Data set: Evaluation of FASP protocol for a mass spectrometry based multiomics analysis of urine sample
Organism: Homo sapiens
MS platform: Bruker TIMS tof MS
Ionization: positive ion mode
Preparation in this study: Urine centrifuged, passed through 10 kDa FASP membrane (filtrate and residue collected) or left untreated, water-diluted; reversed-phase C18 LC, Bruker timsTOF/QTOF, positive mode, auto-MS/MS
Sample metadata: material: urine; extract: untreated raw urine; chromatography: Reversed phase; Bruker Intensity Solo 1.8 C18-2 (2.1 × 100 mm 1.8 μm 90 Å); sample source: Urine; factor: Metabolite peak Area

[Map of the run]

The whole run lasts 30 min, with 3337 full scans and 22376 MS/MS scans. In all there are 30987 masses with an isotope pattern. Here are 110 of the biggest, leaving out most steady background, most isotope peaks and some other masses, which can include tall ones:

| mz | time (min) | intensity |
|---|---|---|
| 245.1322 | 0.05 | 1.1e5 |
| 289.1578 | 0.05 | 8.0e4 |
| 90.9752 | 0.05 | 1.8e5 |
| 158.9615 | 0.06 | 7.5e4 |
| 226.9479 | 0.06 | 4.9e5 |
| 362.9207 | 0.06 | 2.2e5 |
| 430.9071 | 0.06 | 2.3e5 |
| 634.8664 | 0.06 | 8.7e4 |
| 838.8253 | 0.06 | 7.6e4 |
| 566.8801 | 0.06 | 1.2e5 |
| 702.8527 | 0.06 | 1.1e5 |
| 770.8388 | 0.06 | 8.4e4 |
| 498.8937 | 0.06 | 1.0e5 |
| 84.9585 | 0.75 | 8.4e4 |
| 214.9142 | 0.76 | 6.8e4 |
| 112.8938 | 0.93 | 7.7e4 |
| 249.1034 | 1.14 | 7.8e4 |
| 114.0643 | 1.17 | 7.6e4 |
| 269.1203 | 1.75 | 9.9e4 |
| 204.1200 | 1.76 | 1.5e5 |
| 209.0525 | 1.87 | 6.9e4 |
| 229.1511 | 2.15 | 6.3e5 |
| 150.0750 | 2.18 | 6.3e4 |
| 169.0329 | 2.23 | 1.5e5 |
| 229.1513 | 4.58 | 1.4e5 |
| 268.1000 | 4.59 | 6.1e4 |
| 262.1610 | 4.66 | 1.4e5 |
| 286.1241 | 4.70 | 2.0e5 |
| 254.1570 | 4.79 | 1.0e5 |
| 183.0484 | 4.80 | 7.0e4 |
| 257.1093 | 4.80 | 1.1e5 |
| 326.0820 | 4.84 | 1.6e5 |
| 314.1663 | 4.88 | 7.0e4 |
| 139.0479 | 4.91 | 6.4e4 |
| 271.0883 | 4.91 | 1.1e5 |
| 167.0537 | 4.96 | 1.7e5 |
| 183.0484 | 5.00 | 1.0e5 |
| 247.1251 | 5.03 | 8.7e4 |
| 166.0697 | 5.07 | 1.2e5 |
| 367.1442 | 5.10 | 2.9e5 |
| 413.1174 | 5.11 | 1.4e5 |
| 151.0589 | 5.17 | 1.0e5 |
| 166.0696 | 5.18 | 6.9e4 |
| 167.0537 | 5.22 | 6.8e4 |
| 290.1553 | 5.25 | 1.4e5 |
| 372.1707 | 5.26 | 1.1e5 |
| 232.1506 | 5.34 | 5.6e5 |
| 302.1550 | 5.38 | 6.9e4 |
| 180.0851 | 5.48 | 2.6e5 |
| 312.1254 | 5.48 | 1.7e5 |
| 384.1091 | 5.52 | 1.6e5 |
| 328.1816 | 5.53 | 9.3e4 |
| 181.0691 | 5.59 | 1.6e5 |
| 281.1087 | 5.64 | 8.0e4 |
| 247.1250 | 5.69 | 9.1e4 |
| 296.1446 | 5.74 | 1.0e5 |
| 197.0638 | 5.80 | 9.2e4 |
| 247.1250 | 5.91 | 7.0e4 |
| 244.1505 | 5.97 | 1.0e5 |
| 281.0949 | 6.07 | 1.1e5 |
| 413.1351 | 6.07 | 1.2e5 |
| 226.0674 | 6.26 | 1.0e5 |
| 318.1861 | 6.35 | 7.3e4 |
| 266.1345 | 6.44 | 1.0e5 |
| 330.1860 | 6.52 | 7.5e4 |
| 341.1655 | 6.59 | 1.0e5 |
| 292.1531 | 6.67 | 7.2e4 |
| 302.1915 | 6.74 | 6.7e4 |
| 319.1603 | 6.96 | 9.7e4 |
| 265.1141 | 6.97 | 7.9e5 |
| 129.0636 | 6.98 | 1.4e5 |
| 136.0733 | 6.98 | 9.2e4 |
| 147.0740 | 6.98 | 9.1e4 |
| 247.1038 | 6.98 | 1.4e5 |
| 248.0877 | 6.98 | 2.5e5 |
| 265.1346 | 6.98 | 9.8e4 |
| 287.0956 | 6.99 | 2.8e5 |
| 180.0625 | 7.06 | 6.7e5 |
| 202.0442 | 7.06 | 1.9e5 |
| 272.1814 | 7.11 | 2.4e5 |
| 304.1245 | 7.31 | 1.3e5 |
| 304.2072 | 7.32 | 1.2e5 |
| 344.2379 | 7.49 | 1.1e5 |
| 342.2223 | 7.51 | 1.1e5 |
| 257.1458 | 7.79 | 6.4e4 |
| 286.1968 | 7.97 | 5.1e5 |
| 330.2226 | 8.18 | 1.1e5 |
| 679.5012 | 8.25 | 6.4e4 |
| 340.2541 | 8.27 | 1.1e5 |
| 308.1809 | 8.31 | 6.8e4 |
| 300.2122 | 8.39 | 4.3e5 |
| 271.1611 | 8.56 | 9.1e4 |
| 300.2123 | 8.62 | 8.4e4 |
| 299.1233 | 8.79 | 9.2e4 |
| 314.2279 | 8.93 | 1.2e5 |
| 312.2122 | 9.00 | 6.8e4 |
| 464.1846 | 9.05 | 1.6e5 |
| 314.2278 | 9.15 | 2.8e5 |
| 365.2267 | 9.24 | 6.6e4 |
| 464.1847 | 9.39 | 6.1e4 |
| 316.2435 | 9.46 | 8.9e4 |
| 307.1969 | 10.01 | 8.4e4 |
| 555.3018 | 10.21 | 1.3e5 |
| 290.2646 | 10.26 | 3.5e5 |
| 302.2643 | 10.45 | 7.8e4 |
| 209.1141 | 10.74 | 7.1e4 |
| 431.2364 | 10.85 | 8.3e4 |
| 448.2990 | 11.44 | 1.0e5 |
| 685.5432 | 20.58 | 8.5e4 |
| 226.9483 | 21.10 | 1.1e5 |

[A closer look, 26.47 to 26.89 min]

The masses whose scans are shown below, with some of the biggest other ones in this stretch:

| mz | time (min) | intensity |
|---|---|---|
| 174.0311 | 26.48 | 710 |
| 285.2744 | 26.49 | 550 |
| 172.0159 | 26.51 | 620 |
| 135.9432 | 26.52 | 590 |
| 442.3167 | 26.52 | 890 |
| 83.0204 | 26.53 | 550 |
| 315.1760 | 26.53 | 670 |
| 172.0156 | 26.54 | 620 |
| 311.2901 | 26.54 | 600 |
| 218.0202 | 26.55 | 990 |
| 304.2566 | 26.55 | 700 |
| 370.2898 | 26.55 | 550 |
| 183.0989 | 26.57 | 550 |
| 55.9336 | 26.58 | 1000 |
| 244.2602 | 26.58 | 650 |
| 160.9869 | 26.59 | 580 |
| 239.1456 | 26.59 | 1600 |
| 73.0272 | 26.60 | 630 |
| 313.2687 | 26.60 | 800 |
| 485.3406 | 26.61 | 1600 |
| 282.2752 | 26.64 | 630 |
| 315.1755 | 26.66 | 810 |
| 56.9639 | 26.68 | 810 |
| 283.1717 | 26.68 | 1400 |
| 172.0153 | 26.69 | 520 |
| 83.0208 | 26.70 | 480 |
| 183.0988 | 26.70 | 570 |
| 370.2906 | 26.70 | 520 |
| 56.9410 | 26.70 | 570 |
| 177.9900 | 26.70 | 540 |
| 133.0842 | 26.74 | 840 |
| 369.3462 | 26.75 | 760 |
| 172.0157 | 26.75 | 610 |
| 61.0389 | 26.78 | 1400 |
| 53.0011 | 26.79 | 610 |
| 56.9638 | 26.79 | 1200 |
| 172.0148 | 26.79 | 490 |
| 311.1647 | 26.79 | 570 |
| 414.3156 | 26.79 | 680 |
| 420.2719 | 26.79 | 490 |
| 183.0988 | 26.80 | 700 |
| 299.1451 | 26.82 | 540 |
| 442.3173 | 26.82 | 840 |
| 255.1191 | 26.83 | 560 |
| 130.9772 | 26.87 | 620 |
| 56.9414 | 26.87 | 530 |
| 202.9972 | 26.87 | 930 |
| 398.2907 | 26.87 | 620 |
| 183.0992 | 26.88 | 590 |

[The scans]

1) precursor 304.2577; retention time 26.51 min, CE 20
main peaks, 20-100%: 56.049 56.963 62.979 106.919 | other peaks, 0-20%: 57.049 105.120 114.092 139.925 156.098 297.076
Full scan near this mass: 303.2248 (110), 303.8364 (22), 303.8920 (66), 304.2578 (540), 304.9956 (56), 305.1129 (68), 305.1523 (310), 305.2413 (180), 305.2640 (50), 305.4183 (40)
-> Best ion formula, uncertain: C18H35NNaO+. Another ion of the same compound would help confirm this. Much of the strong signal is not assigned to this ion.

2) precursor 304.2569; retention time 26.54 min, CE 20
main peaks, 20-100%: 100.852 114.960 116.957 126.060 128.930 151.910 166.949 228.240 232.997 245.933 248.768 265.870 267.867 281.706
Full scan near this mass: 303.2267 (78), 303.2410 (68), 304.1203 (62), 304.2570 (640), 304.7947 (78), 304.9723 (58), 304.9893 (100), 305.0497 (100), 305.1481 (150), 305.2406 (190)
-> Best ion formula, uncertain: C18H35NNaO+. Another ion of the same compound would help confirm this. Much of the strong signal is not assigned to this ion.

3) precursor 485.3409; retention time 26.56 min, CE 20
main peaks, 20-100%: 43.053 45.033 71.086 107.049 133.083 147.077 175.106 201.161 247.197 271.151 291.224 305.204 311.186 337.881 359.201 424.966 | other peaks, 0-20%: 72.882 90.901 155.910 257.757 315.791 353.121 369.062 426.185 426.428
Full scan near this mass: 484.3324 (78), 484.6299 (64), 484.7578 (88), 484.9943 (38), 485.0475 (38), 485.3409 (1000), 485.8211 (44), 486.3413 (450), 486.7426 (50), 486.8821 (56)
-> Small ions: 71.086 C5H11+, 45.033 C2H5O+, 43.053 C3H7+. Formula: undetermined. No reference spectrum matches.

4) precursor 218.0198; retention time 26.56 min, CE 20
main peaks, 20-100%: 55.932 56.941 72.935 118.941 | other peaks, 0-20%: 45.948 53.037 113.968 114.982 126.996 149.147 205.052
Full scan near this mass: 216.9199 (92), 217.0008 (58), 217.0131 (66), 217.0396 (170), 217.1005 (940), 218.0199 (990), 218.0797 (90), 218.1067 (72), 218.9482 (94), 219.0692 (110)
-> Reads as inorganic or metal-containing ion.

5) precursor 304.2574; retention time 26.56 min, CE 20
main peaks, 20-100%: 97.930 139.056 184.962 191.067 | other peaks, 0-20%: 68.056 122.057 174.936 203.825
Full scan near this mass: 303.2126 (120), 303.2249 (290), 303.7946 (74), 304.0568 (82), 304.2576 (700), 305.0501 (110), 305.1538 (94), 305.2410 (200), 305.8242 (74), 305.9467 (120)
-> Best ion formula, uncertain: C18H35NNaO+. Another ion of the same compound would help confirm this. Much of the strong signal is not assigned to this ion.

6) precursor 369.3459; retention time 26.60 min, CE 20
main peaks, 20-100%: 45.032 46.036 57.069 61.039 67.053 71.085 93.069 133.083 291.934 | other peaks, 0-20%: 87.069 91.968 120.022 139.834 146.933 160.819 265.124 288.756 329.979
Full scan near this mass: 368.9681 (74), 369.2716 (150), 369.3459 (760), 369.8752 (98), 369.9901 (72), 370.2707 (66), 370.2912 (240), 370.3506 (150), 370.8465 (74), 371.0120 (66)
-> Ranked ion formulas (unconfirmed): C22H45N2O2+, score 0.66. If right, neutral C22H44N2O2, [M+H]+. Under C22H45N2O2+: peaks explained: 93.069 C7H9+, 71.085 C5H11+, 67.053 C5H7+, 57.069 C4H9+, 45.032 C2H5O+. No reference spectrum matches.

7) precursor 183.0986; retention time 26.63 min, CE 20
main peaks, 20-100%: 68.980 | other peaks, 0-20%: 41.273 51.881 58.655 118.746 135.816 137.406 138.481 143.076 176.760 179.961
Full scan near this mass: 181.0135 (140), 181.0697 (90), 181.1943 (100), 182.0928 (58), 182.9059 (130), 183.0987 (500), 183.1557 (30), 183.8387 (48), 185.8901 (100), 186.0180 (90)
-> Best ion formula, uncertain: C6H11N6O+. This scan alone may not settle the call. Much of the strong signal is not assigned to this ion.

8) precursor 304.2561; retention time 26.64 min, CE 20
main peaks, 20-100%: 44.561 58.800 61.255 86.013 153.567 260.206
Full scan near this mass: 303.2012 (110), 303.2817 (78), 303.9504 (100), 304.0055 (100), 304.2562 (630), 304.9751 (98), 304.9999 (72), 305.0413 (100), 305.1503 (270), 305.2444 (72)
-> Best ion formula, uncertain: C18H35NNaO+. Another ion of the same compound would help confirm this. Much of the strong signal is not assigned to this ion. The spectrum may be mixed.

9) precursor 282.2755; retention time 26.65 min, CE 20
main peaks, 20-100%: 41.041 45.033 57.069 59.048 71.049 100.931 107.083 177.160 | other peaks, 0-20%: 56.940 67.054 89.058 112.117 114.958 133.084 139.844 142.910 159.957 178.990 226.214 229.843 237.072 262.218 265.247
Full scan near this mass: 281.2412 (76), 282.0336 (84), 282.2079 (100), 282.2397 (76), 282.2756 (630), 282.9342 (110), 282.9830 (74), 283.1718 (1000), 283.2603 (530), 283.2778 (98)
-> Ion formula C18H36NO+; adduct and structure open. This scan alone may not settle the call.
Fragment ions:
226.214: C14H28NO+ (loss of C4H8)
107.083: C8H11+
71.049: C4H7O+
67.054: C5H7+
59.048: C3H7O+
57.069: C4H9+
45.033: C2H5O+

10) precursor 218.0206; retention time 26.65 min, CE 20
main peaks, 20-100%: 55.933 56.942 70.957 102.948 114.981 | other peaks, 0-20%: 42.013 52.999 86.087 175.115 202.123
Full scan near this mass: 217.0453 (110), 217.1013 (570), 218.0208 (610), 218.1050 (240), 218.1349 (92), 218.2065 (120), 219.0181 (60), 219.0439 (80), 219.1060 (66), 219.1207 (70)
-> Reads as inorganic or metal-containing ion.

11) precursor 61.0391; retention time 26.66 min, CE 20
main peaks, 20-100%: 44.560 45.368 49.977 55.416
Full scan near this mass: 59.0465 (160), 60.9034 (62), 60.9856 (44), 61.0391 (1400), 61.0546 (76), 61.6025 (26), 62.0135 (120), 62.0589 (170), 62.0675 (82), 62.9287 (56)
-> Ion formula CH5N2O+; adduct and structure open. This scan alone may not settle the call. Much of the strong signal is not assigned to this ion.

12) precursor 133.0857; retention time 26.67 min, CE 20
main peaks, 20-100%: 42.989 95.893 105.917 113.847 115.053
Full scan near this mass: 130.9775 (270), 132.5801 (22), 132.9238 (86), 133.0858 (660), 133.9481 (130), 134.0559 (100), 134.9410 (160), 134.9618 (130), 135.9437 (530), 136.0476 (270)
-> Best ion formula, uncertain: C6H13O3+. Much of the strong signal is not assigned to this ion.

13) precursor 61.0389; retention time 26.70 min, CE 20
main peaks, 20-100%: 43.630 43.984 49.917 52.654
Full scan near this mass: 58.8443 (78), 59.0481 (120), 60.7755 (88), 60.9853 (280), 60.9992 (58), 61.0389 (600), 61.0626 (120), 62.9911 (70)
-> Ion formula CH5N2O+; adduct and structure open. Much of the strong signal is not assigned to this ion.

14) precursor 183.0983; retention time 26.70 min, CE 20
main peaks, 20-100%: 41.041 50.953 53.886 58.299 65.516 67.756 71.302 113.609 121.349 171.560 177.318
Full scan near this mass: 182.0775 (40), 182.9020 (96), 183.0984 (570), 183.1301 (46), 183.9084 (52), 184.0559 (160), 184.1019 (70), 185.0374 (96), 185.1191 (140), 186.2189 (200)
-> Best ion formula, uncertain: C6H11N6O+. This scan alone may not settle the call. Much of the strong signal is not assigned to this ion.

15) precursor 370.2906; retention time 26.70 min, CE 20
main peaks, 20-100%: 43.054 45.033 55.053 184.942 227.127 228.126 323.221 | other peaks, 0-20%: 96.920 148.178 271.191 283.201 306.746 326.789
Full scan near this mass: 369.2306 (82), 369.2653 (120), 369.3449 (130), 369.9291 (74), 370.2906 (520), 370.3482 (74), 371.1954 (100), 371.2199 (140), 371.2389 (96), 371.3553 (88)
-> Small ions: 55.053 C4H7+, 45.033 C2H5O+, 43.054 C3H7+. Ranked ion formulas (unconfirmed): C21H40NO4+, score 0.36. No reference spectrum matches.

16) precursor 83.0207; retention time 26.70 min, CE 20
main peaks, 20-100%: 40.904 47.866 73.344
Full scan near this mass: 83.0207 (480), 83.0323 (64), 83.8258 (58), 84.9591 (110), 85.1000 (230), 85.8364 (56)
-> Ion formula CH4N2NaO+; adduct and structure open. Another ion of the same compound would help confirm this. Much of the strong signal is not assigned to this ion.

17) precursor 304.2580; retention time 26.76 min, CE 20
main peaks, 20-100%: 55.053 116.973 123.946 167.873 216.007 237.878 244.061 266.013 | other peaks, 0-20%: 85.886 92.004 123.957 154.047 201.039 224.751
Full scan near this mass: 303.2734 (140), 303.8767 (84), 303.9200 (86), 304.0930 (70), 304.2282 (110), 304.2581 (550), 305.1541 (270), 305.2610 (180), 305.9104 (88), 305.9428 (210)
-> Best ion formula, uncertain: C18H35NNaO+. Another ion of the same compound would help confirm this. Much of the strong signal is not assigned to this ion.

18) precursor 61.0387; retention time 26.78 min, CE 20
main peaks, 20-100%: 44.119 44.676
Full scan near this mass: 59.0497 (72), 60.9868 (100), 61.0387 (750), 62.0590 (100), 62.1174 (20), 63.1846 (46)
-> Ion formula CH5N2O+; adduct and structure open. This scan alone may not settle the call. Much of the strong signal is not assigned to this ion.

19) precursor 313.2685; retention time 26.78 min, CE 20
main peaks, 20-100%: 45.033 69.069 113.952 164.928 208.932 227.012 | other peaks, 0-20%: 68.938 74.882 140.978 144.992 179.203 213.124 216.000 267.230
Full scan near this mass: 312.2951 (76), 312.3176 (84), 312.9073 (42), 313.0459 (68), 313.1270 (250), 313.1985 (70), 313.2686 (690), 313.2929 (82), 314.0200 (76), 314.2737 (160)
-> Best ion formula, uncertain: C19H37O3+. This scan alone may not settle the call. Much of the strong signal is not assigned to this ion.

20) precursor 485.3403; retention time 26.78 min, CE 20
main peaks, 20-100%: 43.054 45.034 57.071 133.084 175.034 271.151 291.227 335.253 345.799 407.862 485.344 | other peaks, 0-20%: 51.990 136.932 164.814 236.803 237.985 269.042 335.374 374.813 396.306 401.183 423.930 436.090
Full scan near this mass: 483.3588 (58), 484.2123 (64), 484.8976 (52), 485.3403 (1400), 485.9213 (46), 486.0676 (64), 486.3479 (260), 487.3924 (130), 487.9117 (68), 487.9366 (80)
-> Small ions: 57.071 C4H9+, 45.034 C2H5O+, 43.054 C3H7+. Ranked ion formulas (unconfirmed): C25H50NaO7+, score 0.13. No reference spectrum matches.

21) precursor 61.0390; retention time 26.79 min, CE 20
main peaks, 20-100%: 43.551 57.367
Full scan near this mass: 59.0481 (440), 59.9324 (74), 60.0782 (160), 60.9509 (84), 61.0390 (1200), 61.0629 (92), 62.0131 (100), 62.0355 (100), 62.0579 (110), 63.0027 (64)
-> Ion formula CH5N2O+; adduct and structure open. This scan alone may not settle the call. Much of the strong signal is not assigned to this ion.

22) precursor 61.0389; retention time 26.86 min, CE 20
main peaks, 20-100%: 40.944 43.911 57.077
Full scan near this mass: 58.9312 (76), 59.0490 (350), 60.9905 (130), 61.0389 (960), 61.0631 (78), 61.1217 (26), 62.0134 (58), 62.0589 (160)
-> Best ion formula, uncertain: CH5N2O+.

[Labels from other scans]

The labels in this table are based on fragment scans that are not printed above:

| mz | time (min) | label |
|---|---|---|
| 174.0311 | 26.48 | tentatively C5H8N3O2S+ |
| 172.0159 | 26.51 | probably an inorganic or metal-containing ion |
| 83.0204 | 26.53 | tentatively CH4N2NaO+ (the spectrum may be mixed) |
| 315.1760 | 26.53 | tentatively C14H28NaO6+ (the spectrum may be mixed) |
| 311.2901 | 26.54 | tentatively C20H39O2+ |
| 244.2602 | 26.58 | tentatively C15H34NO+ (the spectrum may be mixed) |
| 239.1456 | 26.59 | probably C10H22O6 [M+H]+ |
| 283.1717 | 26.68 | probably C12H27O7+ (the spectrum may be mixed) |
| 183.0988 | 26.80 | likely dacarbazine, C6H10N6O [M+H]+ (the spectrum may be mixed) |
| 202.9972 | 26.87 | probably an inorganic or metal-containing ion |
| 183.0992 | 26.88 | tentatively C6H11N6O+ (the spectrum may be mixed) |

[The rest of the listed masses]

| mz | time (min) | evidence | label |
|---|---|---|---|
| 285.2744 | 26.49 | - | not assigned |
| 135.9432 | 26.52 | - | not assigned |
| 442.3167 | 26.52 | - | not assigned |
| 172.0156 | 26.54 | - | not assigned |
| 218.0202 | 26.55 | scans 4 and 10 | probably an inorganic or metal-containing ion |
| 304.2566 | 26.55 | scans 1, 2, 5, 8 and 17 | tentatively C18H35NNaO+ (the spectrum may be mixed) |
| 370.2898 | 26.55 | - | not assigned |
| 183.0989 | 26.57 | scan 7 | tentatively C6H11N6O+ (the spectrum may be mixed) |
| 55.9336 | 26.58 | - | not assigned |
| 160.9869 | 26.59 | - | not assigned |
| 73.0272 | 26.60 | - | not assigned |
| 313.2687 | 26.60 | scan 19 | tentatively C19H37O3+ (the spectrum may be mixed) |
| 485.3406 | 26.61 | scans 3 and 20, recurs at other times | not assigned (perhaps background, or a peak's tail) |
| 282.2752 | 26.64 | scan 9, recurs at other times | probably C18H36NO+ (perhaps background, or a peak's tail) |
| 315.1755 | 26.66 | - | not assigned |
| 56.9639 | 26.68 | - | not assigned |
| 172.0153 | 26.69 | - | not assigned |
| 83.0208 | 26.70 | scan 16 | probably CH4N2NaO+ (the spectrum may be mixed) |
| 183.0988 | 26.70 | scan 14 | tentatively C6H11N6O+ (the spectrum may be mixed) |
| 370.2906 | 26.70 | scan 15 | not assigned |
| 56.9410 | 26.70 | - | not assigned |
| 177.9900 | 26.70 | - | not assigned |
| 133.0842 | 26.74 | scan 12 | tentatively C6H13O3+ (the spectrum may be mixed) |
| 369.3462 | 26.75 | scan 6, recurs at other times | not assigned (perhaps background, or a peak's tail) |
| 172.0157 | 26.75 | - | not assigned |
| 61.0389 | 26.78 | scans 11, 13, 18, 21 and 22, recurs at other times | probably CH5N2O+ (the spectrum may be mixed) (perhaps background, or a peak's tail) |
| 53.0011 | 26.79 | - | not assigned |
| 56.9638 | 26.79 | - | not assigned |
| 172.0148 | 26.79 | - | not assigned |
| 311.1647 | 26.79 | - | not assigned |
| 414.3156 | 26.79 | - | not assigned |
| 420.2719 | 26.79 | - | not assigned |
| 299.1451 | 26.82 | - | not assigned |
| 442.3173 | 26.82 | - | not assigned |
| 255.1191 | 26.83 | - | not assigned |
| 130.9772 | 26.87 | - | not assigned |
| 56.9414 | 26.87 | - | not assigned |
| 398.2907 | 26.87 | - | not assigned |